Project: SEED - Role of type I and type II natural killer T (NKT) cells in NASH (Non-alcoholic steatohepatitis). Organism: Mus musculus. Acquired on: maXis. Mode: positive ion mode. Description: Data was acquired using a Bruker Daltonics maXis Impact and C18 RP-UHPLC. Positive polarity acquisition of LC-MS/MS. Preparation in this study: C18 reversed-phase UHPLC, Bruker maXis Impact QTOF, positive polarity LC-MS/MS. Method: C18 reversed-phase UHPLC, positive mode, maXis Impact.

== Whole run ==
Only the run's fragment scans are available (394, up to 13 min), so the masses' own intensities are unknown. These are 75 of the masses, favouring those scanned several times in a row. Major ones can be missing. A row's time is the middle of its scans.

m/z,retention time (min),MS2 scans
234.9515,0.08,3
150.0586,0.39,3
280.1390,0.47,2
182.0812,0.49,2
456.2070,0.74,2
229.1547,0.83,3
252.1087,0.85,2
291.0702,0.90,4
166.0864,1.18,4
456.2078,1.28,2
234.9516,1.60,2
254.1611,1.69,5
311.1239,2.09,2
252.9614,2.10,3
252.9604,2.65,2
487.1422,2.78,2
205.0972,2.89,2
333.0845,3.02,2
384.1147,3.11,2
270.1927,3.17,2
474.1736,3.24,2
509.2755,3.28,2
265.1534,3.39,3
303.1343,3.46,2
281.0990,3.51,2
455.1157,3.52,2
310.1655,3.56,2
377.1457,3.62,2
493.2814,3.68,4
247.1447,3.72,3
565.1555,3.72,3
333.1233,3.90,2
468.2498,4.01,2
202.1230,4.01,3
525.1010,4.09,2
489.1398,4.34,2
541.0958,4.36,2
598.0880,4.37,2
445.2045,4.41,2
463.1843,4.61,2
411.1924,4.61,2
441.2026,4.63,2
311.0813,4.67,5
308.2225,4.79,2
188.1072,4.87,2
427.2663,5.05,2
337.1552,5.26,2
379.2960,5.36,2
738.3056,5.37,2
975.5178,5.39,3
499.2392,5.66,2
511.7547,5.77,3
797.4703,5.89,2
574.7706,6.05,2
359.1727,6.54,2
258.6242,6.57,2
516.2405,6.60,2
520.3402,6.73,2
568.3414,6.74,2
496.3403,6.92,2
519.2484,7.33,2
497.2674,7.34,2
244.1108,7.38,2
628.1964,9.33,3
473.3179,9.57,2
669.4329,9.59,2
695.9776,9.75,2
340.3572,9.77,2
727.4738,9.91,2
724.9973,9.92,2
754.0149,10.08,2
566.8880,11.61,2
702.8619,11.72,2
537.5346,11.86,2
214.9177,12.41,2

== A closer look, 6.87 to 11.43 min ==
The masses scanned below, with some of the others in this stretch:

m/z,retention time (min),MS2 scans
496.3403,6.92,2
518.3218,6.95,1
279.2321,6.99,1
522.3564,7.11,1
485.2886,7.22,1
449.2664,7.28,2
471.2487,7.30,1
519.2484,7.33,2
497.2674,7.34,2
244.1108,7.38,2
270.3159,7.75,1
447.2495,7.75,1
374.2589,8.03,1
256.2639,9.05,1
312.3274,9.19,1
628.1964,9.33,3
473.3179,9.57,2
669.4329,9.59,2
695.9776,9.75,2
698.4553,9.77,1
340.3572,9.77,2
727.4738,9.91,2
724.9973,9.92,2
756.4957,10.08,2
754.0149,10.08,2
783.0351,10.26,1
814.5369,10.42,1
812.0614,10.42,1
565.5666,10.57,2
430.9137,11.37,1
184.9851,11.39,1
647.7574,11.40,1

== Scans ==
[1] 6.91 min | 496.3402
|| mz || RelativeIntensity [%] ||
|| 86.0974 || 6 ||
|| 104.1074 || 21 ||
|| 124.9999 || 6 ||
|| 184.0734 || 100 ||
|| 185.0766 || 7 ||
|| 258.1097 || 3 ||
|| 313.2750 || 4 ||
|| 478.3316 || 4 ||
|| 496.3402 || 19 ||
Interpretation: Lipid: LPC 16:0 (C24H50NO7P, [M+H]+).
Assigned peaks: 86.0974 C5H12N+ | 104.1074 C5H14NO+ | 124.9999 C2H6O4P+ | 184.0734 C5H15NO4P+ | 496.3402 C24H51NO7P+ (precursor)

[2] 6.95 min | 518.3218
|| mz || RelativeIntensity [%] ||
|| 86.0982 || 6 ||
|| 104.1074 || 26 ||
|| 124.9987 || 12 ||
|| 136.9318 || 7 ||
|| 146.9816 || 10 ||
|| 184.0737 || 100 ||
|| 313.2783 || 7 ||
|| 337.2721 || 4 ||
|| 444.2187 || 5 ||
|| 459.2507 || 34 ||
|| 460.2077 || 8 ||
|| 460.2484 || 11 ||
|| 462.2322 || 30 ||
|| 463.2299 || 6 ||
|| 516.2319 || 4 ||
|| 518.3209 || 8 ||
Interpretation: Elutes with scan 1, and together they fit one molecule, C24H50NO7P, as [M+H]+ there and [M+Na]+ here. That would make the ion C24H50NNaO7P+.
Assigned peaks: 104.1074 C5H14NO+ | 146.9816 C2H5NaO4P+ | 337.2721 C19H38NaO3+ (C5H12NO4P lost) | 518.3209 C24H50NNaO7P+ (precursor)

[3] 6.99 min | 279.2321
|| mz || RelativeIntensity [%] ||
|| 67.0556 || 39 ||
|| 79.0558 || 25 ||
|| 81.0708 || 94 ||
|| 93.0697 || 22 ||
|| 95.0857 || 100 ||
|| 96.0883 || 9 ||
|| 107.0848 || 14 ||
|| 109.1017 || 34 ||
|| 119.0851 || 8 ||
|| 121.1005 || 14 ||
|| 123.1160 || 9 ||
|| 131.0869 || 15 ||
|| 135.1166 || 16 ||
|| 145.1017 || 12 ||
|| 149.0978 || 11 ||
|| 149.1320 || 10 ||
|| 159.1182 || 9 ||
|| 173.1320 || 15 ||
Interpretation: Best ion formula, uncertain: C18H31O2+. The call may need more than this one scan. (p = 0.57).
Assigned peaks: 81.0708 C6H9+ (C12H22O2 lost) | 93.0697 C7H9+ (C11H22O2 lost) | 95.0857 C7H11+ (C11H20O2 lost) | 107.0848 C8H11+ (C10H20O2 lost) | 109.1017 C8H13+ (C10H18O2 lost) | 119.0851 C9H11+ (C9H20O2 lost) | 121.1005 C9H13+ (C9H18O2 lost) | 135.1166 C10H15+ (C8H16O2 lost) | 145.1017 C11H13+ | 149.1320 C11H17+ (C7H14O2 lost)

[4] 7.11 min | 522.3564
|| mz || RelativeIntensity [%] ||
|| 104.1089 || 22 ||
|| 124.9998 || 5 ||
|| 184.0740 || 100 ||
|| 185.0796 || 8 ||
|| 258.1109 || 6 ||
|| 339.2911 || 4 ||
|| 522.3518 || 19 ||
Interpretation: Ion formula C26H53NO7P+; adduct and structure open. (p = 1.00). Likely class: Glycerophospholipids.
Assigned peaks: 124.9998 C2H6O4P+ | 184.0740 C5H15NO4P+ | 258.1109 C8H21NO6P+ | 522.3518 C26H53NO7P+ (precursor)

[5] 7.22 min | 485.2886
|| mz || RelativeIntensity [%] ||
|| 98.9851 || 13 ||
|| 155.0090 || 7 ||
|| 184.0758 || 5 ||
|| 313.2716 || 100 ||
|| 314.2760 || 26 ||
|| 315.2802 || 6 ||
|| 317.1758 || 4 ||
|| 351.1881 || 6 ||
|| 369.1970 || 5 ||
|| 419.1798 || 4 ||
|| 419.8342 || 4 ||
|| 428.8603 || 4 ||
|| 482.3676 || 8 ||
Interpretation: Best ion formula, uncertain: C22H46O9P+. A better scan would help confirm this.

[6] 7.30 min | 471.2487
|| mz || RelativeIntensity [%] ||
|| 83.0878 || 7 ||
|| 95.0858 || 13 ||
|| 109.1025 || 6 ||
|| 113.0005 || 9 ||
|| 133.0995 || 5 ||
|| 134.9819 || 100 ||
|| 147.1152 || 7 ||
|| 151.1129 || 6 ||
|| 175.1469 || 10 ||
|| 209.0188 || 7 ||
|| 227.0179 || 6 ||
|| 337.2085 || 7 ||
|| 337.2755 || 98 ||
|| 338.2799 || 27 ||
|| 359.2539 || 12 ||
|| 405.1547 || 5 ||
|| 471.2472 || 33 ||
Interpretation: [M+Na]+ of C22H41O7P; a weak lead is CCCCCC=CCC=CCCCCCCCC(=O)OCC(O)COP(=O)(O)OC or something close to it.

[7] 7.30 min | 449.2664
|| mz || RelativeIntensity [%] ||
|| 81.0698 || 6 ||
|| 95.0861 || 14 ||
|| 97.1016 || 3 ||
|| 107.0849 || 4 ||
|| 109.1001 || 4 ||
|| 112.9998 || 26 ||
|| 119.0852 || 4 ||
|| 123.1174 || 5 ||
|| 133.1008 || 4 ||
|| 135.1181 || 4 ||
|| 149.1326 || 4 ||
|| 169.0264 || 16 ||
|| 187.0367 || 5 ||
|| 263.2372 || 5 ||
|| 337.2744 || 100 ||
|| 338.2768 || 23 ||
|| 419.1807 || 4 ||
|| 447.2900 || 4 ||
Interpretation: Comes out with scan 6, and the two masses fit one molecule, C22H41O7P, as [M+Na]+ there and [M+H]+ here. That would make the ion C22H42O7P+.
Ranked candidates for C22H41O7P [M+H]+: CCCCCC=CCC=CCCCCCCCC(=O)OCC(O)COP(=O)(O)OC (44%) | CCCCCC=CCC=CCCCCCCCC(=O)OC(CO)COP(=O)(O)OC (in silico) (5%) | other (51%)
Assigned peaks: 81.0698 C6H9+ | 95.0861 C7H11+ | 107.0849 C8H11+ | 112.9998 CH6O4P+ | 123.1174 C9H15+ | 133.1008 C10H13+ | 169.0264 C4H10O5P+ | 187.0367 C4H12O6P+ | 263.2372 C18H31O+ (C4H11O6P lost) | 337.2744 C21H37O3+ (CH5O4P lost)

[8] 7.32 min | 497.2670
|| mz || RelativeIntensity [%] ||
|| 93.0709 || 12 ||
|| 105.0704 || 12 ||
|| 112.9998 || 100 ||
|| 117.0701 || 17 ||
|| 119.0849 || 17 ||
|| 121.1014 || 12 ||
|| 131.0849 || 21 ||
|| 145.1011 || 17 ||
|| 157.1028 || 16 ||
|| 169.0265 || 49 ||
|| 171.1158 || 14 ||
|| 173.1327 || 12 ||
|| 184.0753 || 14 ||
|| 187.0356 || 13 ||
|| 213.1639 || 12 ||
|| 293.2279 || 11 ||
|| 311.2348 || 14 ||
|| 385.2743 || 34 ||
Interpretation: Small ions: 173.1327 C13H17+, 145.1011 C11H13+, 121.1014 C9H13+, 117.0701 C9H9+, 105.0704 C8H9+.

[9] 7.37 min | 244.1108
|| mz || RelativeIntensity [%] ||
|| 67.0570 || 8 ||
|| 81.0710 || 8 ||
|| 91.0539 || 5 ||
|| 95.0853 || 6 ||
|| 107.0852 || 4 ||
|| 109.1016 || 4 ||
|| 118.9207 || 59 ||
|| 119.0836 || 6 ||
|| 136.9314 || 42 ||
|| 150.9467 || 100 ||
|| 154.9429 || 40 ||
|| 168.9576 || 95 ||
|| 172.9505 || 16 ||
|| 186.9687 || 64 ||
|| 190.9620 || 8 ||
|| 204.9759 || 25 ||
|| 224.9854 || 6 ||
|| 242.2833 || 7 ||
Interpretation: Small ions: 95.0853 C7H11+, 91.0539 C7H7+.

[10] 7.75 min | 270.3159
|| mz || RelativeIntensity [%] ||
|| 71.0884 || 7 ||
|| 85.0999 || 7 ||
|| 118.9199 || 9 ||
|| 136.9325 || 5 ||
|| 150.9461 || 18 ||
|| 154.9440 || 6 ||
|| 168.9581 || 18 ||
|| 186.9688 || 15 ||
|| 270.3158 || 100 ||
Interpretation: Best ion formula, uncertain: C18H40N+.

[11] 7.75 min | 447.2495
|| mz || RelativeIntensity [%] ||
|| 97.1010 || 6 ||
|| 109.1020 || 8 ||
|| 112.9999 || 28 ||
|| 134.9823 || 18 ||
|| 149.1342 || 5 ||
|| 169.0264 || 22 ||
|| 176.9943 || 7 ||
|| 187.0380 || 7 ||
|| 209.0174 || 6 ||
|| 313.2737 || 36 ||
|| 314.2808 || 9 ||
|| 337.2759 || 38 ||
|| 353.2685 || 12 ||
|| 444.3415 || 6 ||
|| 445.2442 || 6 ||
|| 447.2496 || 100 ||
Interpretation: Best ion formula, uncertain: C20H41NaO7P+. (p = 0.55).
Assigned peaks: 97.1010 C7H13+ | 109.1020 C8H13+ | 134.9823 CH5NaO4P+ | 313.2737 C19H37O3+ (CH4NaO4P lost)

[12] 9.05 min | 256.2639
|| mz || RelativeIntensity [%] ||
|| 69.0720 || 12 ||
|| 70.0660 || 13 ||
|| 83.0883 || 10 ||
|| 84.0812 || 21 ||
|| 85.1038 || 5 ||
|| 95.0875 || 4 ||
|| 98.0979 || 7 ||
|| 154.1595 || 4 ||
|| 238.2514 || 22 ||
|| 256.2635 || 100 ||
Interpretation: Ion formula C16H34NO+; adduct and structure open. A better scan would help confirm this.

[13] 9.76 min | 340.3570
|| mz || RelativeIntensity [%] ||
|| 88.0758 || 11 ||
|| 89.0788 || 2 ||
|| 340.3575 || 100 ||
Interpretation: Best ion formula, uncertain: C22H46NO+. (p = 0.72).
Assigned peaks: 88.0758 C4H10NO+ | 340.3575 C22H46NO+ (precursor)

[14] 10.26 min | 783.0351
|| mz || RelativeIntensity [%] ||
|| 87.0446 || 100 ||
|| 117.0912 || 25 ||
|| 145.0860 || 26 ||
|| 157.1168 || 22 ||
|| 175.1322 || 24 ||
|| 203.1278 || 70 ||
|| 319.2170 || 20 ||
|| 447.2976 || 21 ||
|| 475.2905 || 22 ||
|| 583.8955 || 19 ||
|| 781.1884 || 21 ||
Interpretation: Small ions: 145.0860 C7H13O3+, 117.0912 C6H13O2+, 87.0446 C4H7O2+.

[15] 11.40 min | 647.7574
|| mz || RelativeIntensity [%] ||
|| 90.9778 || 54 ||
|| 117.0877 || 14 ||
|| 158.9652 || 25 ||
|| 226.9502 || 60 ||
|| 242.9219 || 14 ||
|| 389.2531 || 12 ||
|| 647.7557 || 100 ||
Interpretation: Likely inorganic or metal-containing ion. (p = 0.65)

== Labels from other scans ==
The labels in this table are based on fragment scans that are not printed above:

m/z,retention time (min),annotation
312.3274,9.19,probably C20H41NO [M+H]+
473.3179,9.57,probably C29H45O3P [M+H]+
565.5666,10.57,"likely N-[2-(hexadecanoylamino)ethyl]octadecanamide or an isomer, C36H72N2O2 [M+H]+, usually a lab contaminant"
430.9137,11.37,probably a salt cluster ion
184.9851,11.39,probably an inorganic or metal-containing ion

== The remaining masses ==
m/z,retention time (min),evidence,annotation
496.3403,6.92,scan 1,"LPC 16:0, C24H50NO7P [M+H]+"
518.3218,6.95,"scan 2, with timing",probably [M+Na]+ of the molecule that gives 496.3403 (LPC 16:0)
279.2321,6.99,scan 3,tentatively C18H31O2+
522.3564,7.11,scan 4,C26H53NO7P+
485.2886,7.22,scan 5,tentatively C22H46O9P+
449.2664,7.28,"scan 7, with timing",probably [M+H]+ of the molecule that gives 471.2487 (tentatively CCCCCC=CCC=CCCCCCCCC(=O)OCC(O)COP(=O)(O)OC or an isomer)
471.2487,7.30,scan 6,"tentatively CCCCCC=CCC=CCCCCCCCC(=O)OCC(O)COP(=O)(O)OC or an isomer, C22H41O7P [M+Na]+"
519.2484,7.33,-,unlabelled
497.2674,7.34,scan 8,unlabelled
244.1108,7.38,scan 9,unlabelled
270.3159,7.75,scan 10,tentatively C18H40N+
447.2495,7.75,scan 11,tentatively C20H41NaO7P+
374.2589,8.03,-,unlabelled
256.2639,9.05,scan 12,probably C16H34NO+
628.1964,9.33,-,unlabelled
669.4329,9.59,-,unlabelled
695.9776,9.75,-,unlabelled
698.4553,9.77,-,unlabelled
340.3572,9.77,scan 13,tentatively C22H46NO+
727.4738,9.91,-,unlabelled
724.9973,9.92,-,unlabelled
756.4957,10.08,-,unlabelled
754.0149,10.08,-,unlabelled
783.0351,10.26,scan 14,unlabelled
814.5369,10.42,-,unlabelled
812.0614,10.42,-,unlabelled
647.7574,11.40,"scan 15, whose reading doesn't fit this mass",unlabelled

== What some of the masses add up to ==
- At 6.92 min, 2 masses probably come from one molecule, LPC 16:0 (C24H50NO7P): 496.3403 [M+H]+ and 518.3218 [M+Na]+.
- At 7.30 min, 2 masses probably come from one molecule, tentatively CCCCCC=CCC=CCCCCCCCC(=O)OCC(O)COP(=O)(O)OC or an isomer (C22H41O7P): 471.2487 [M+Na]+ and 449.2664 [M+H]+.